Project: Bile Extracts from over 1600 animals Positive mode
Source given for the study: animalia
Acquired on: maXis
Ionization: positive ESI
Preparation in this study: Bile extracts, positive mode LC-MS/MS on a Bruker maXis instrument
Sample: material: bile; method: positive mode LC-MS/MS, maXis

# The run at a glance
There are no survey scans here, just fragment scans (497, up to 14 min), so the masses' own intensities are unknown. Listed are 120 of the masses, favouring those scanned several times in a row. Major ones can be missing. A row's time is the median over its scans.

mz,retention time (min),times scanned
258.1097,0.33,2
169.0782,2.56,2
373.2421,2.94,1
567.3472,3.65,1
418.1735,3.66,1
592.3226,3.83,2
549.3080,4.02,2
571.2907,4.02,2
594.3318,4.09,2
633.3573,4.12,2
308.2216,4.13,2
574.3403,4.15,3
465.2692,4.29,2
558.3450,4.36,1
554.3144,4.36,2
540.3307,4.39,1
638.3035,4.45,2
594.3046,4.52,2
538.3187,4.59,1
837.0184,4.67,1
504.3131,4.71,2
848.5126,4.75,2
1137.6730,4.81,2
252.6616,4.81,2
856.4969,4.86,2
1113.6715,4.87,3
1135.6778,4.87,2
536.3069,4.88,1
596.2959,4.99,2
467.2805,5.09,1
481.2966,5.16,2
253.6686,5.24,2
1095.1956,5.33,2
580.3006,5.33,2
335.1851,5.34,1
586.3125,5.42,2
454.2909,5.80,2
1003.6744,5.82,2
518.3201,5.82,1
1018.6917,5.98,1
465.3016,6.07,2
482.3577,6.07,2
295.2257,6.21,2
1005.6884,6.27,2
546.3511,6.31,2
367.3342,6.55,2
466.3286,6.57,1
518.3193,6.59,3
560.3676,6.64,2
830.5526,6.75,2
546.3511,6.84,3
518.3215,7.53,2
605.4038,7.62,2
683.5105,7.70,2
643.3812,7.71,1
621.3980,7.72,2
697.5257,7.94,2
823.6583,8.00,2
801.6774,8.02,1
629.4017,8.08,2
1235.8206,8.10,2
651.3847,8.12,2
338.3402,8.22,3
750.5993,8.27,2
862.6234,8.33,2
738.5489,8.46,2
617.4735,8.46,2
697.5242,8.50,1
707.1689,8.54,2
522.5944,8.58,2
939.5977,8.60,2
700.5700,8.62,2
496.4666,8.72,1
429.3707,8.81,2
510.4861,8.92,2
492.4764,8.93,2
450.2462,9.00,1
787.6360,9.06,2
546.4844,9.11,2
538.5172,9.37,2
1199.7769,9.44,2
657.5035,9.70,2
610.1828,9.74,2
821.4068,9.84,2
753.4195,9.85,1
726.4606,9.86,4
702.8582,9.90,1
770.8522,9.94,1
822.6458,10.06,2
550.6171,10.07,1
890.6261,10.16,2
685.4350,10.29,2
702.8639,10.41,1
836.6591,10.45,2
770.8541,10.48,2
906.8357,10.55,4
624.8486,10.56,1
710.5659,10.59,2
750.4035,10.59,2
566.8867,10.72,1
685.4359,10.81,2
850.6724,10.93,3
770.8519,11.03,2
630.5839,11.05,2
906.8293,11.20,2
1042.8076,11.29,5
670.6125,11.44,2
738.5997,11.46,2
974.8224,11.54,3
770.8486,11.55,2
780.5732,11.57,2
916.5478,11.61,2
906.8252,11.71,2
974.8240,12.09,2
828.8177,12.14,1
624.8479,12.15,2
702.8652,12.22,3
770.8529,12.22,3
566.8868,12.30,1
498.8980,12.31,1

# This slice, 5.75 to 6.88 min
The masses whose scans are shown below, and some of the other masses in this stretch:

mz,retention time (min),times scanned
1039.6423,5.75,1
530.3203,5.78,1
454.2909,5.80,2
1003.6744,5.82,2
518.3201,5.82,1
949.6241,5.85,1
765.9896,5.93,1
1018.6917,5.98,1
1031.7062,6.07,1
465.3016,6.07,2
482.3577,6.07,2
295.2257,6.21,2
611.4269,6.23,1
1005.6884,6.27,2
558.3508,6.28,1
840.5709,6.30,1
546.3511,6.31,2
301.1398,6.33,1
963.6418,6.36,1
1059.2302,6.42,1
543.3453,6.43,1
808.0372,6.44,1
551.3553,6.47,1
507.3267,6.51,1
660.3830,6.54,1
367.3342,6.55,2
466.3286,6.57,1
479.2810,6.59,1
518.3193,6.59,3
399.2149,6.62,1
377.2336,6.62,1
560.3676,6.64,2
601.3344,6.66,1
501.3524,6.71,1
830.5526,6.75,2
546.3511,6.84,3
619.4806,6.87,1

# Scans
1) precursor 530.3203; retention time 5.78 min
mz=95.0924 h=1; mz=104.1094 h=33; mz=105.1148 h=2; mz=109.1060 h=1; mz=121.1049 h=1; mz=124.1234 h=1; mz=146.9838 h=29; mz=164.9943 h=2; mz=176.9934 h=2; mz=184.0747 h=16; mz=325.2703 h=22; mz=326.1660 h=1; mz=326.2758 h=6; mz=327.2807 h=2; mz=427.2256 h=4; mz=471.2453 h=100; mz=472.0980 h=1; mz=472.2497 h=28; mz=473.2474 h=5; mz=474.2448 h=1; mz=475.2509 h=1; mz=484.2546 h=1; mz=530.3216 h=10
A weak lead: LPC 17:1, C25H50NO7P, [M+Na]+.
Peaks:
- 530.3216: precursor
- 471.2453: C22H41NaO7P+ loss of C3H9N
- 146.9838: C4H4O4P+

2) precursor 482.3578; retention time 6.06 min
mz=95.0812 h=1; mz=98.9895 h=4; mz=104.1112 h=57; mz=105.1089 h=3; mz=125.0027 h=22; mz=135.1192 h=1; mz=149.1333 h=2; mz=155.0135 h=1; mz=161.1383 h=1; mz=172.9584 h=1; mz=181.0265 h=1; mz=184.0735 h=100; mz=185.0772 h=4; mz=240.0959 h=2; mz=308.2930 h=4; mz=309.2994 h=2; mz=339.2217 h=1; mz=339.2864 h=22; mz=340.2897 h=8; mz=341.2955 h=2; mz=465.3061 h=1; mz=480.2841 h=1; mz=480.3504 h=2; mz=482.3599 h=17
Probably LPC O-16:0, C24H52NO6P, as [M+H]+.
Peaks:
- 482.3599: precursor
- 339.2864: C21H39O3+
- 184.0735: C5H15NO4P+

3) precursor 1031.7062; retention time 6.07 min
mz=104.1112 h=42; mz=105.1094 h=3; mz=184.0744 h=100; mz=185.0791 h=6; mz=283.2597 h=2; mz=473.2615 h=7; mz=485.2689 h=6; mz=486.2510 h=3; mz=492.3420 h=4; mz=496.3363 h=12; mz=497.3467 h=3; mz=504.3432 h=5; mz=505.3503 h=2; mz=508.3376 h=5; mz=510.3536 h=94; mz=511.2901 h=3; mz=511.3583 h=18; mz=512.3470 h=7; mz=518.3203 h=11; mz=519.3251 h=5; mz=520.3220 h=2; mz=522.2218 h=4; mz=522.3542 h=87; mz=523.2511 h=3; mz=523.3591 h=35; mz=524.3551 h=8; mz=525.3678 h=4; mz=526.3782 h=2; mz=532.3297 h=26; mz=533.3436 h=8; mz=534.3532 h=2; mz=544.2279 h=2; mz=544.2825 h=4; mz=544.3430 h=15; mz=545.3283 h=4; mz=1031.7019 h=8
Tentative composition C49H106N2NaO14P2+. This ion alone may not settle the call.

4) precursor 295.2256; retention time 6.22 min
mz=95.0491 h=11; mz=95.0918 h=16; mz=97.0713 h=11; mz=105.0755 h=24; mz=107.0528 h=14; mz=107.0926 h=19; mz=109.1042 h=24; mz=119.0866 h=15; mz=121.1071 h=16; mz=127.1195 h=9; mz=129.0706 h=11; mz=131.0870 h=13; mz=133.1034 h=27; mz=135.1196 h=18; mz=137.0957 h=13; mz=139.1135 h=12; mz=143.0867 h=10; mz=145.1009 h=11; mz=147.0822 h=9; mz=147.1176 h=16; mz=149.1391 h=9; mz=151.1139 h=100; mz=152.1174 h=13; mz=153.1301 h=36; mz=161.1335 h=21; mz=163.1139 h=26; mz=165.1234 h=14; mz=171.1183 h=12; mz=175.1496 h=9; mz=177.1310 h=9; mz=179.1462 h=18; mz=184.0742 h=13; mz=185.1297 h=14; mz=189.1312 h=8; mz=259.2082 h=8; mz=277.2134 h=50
The ion is C18H31O3+. Much of the strong signal is not assigned to this ion.

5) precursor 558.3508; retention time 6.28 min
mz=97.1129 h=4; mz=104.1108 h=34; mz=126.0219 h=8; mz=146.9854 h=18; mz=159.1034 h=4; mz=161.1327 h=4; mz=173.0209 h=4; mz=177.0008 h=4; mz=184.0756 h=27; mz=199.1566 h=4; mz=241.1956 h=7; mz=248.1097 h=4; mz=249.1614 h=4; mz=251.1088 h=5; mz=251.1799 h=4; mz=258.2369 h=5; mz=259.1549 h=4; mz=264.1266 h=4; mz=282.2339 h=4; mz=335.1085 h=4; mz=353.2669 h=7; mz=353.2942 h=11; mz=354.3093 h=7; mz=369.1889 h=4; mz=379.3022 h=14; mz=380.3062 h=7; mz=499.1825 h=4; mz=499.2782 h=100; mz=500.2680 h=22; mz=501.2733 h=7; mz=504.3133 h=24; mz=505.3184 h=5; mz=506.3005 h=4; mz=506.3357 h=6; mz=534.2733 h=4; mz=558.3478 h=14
Probably LPC 19:1, C27H54NO7P, as [M+Na]+. A better scan would help confirm this.
Peaks:
- 558.3478: precursor
- 499.2782: C24H45NaO7P+ loss of C3H9N
- 251.1799: C19H23+
- 241.1956: C18H25+
- 184.0756: C12H10NO+
- 146.9854: C4H4O4P+

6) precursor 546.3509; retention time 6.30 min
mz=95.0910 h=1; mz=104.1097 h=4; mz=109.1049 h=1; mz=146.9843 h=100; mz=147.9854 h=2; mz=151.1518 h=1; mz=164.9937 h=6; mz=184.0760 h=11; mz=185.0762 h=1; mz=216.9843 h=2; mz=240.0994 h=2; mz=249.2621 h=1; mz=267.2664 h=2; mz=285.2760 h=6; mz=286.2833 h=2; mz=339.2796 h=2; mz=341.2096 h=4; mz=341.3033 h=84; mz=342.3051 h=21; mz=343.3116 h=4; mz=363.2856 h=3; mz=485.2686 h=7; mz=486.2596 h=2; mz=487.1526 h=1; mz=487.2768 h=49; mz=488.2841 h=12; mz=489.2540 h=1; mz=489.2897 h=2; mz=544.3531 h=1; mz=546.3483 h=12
Probably LPC 18:0, C26H54NO7P, as [M+Na]+.
Peaks:
- 546.3483: precursor
- 487.2768: C23H45NaO7P+ loss of C3H9N
- 341.3033: C21H41O3+
- 285.2760: C18H37O2+
- 184.0760: C12H10NO+
- 146.9843: C4H4O4P+

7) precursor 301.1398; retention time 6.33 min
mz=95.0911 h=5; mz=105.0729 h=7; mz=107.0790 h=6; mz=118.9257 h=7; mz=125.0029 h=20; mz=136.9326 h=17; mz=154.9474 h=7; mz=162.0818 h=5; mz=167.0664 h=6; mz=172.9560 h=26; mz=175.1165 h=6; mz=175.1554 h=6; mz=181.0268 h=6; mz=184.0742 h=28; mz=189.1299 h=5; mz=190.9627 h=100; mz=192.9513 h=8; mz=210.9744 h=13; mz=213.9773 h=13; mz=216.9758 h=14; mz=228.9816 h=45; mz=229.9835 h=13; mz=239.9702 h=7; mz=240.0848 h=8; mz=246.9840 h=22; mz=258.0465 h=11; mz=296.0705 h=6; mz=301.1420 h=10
Tentative composition C16H22NaO4+. A better scan would help confirm this. Much of the strong signal is not assigned to this ion.

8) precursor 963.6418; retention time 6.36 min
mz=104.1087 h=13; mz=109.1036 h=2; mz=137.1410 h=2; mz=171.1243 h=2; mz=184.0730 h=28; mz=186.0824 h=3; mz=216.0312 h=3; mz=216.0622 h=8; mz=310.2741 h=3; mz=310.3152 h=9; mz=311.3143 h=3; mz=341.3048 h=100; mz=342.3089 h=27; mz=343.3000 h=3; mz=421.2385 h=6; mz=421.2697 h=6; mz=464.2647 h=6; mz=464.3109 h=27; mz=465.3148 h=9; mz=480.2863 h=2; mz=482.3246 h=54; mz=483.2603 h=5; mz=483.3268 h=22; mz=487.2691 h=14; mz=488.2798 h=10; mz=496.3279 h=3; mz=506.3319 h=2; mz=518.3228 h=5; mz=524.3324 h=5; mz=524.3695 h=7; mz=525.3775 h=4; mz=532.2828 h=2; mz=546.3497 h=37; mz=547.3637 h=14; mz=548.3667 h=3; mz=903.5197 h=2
Tentative composition C46H97N2O14P2+.
Peaks:
- 216.0622: C5H15NO6P+
- 184.0730: C5H15NO4P+

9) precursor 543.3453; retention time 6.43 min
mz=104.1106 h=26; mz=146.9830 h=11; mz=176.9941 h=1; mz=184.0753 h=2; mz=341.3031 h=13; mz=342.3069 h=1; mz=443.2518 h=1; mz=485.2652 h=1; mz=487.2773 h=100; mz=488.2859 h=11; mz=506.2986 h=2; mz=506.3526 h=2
Tentative composition C27H53NaO7P+. This ion alone may not settle the call.
Peaks:
- 487.2773: C23H45NaO7P+ loss of C4H8
- 341.3031: C21H41O3+

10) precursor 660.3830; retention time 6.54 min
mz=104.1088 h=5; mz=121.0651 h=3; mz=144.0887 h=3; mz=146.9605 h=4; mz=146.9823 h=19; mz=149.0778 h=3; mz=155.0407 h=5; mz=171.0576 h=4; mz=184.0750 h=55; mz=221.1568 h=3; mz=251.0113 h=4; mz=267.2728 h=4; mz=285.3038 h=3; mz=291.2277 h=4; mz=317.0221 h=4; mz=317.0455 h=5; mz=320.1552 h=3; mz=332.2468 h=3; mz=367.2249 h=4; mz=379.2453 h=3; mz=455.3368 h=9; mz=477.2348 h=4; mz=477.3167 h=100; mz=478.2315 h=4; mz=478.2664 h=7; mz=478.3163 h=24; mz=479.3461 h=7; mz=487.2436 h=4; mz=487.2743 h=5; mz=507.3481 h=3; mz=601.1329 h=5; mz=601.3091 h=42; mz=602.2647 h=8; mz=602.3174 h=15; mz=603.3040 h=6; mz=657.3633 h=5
Tentative composition C31H60NNaO10P+.
Peaks:
- 601.3091: C28H51NaO10P+ loss of C3H9N
- 184.0750: C12H10NO+
- 146.9823: C2H5NaO4P+

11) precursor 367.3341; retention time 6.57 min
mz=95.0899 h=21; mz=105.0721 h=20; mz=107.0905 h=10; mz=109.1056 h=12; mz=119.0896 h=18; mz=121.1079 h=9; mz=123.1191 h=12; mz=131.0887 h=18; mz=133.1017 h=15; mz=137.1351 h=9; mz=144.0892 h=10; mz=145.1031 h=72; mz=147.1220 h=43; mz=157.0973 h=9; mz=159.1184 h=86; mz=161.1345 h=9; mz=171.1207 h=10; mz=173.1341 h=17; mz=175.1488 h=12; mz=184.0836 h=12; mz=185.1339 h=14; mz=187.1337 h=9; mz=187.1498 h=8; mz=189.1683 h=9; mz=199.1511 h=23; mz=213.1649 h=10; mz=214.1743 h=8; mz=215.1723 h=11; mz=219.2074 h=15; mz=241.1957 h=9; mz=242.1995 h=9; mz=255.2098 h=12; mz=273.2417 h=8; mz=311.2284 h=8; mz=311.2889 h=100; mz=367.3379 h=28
Tentative composition C27H43+. Much of the strong signal is not assigned to this ion.

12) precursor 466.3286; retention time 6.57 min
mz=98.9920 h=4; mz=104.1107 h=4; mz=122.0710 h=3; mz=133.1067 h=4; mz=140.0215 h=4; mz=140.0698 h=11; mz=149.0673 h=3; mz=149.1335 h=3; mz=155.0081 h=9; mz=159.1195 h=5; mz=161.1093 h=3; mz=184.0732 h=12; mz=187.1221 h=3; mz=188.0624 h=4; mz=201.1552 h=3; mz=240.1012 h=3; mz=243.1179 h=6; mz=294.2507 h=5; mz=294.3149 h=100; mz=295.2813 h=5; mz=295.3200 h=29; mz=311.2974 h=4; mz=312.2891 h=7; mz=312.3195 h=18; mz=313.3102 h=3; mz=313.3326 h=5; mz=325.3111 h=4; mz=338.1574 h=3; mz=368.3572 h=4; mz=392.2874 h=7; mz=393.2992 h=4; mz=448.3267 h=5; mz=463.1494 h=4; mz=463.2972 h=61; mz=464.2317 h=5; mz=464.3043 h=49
The ion is C23H49NO6P+. A better scan would help confirm this.

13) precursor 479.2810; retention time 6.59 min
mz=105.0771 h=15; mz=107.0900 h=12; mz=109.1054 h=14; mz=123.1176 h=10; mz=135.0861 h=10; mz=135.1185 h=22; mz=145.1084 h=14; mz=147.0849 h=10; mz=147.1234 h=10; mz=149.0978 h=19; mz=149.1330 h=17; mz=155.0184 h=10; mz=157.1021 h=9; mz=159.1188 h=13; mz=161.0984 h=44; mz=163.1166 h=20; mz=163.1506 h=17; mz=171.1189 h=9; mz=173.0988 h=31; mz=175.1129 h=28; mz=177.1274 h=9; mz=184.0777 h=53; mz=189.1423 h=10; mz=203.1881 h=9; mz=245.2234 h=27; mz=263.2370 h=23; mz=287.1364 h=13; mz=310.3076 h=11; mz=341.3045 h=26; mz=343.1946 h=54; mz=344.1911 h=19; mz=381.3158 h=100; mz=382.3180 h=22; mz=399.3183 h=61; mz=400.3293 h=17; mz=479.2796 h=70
Tentative composition C27H43O5S+. This ion alone may not settle the call.

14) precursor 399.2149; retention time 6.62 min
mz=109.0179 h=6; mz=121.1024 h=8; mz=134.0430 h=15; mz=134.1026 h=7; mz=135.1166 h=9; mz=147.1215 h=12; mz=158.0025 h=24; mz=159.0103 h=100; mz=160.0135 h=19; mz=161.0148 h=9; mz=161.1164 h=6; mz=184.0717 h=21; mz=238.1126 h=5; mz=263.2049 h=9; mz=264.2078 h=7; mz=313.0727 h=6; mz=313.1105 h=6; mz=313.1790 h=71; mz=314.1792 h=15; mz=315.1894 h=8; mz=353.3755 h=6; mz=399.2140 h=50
Tentative composition C19H36NaO5S+. A better scan would help confirm this.
Peaks:
- 399.2140: precursor
- 313.1105: C13H22NaO5S+ loss of C6H14
- 263.2049: C14H31O2S+
- 161.1164: C8H17O3+
- 159.0103: C6H7O3S+
- 147.1215: C8H19S+
- 135.1166: C10H15+
- 121.1024: C9H13+

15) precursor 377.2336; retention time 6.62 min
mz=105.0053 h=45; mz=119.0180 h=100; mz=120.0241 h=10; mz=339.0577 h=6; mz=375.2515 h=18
The ion is C19H37O5S+. A better scan would help confirm this. Much of the strong signal is not assigned to this ion.

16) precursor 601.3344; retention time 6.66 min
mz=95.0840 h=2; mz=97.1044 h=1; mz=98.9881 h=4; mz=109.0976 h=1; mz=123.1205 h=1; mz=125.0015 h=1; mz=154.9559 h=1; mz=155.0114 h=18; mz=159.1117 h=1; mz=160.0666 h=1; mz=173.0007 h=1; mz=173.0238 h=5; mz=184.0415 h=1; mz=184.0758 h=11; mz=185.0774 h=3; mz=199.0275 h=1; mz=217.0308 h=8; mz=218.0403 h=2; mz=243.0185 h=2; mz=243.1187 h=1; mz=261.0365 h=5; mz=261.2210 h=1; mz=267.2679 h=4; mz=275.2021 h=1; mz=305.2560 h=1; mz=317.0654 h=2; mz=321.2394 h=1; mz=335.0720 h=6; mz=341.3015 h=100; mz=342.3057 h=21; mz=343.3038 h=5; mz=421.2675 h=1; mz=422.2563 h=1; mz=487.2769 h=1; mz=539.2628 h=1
Probably LPI 18:0, C27H53O12P, as [M+H]+.
Peaks:
- 341.3015: C21H41O3+
- 335.0720: C9H20O11P+
- 267.2679: C18H35O+

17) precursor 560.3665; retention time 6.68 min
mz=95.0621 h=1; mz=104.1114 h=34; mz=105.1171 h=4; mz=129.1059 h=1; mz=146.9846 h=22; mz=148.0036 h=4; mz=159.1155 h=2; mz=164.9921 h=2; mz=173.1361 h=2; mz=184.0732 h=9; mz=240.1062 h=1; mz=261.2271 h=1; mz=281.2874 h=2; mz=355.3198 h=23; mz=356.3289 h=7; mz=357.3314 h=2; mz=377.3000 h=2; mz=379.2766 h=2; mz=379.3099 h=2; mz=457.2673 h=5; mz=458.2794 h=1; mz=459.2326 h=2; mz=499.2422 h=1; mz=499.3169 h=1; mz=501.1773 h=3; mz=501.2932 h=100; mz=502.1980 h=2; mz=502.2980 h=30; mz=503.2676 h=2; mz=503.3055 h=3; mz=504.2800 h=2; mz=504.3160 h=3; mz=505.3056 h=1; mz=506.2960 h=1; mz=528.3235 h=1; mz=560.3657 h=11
A weak lead: LPC 19:0, C27H56NO7P, [M+Na]+.
Peaks:
- 560.3657: precursor
- 501.2932: C24H47NaO7P+ loss of C3H9N
- 457.2673: C22H43NaO6P+
- 355.3198: C22H43O3+
- 146.9846: C4H4O4P+

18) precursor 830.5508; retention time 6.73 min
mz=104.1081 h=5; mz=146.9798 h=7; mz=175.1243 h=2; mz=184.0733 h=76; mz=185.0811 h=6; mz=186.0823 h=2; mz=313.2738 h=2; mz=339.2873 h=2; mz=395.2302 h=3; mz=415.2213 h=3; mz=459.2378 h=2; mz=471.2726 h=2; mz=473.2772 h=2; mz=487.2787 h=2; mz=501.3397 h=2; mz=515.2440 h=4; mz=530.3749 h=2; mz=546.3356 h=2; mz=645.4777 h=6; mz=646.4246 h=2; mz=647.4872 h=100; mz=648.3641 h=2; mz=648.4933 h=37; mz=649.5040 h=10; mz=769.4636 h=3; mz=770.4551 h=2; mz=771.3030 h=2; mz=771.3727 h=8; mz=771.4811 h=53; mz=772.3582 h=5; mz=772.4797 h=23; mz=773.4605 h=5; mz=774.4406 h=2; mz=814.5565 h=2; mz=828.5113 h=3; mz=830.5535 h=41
Probably PC 34:1;O3, C42H82NO11P, as [M+Na]+.
Peaks:
- 830.5535: precursor
- 772.4797: C38H72NNaO11P+ loss of C4H10
- 771.4811: C39H73NaO11P+ loss of C3H9N
- 185.0811: C9H13O4+
- 104.1081: C5H14NO+

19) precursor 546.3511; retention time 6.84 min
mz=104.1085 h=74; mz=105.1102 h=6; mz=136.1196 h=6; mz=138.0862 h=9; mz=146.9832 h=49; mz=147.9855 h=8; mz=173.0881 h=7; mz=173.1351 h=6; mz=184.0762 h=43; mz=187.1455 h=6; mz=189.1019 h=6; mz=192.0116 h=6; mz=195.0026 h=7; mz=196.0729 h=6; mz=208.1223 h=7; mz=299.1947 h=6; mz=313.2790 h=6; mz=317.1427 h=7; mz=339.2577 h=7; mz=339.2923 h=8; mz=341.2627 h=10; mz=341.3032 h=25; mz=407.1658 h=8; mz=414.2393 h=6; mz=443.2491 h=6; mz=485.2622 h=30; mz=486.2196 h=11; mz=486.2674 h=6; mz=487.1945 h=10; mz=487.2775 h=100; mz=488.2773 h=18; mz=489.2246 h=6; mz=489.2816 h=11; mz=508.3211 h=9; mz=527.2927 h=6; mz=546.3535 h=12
A weak lead: LPC 18:0, C26H54NO7P, [M+Na]+.
Peaks:
- 546.3535: precursor
- 488.2773: C22H44NNaO7P+ loss of C4H10
- 487.2775: C23H45NaO7P+ loss of C3H9N
- 443.2491: C21H41NaO6P+
- 414.2393: C19H38NNaO5P+
- 341.3032: C21H41O3+
- 195.0026: C3H9NaO6P+
- 184.0762: C12H10NO+
- 146.9832: C4H4O4P+

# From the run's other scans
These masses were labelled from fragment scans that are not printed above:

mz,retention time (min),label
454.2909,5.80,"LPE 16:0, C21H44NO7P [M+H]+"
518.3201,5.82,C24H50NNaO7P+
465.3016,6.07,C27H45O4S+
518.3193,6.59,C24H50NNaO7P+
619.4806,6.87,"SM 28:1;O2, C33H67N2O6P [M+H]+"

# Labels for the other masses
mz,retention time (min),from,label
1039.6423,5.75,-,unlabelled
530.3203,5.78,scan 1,"tentatively LPC 17:1, C25H50NO7P [M+Na]+, often an added standard"
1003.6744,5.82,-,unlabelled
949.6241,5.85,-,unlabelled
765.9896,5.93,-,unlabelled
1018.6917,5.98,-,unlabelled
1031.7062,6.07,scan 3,tentatively C49H106N2NaO14P2+
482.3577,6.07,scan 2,"likely LPC O-16:0, C24H52NO6P [M+H]+"
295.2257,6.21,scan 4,probably C18H31O3+ (the spectrum may be mixed)
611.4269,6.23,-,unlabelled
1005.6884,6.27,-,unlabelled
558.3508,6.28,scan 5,"likely LPC 19:1, C27H54NO7P [M+Na]+"
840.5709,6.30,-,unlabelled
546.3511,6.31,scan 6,"likely LPC 18:0, C26H54NO7P [M+Na]+"
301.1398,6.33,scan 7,tentatively C16H22NaO4+ (the spectrum may be mixed)
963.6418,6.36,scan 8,tentatively C46H97N2O14P2+
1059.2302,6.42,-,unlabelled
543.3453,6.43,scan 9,tentatively C27H53NaO7P+
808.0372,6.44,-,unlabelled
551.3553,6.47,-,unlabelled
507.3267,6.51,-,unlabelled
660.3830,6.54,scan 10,tentatively C31H60NNaO10P+
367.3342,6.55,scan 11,tentatively C27H43+ (the spectrum may be mixed)
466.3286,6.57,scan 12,probably C23H49NO6P+
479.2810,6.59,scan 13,tentatively C27H43O5S+
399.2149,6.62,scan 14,tentatively C19H36NaO5S+
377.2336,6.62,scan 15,probably C19H37O5S+ (the spectrum may be mixed)
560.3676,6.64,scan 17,"tentatively LPC 19:0, C27H56NO7P [M+Na]+"
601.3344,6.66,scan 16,"likely LPI 18:0, C27H53O12P [M+H]+"
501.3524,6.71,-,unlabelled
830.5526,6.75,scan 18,"likely PC 34:1;O3, C42H82NO11P [M+Na]+"
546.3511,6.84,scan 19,"tentatively LPC 18:0, C26H54NO7P [M+Na]+"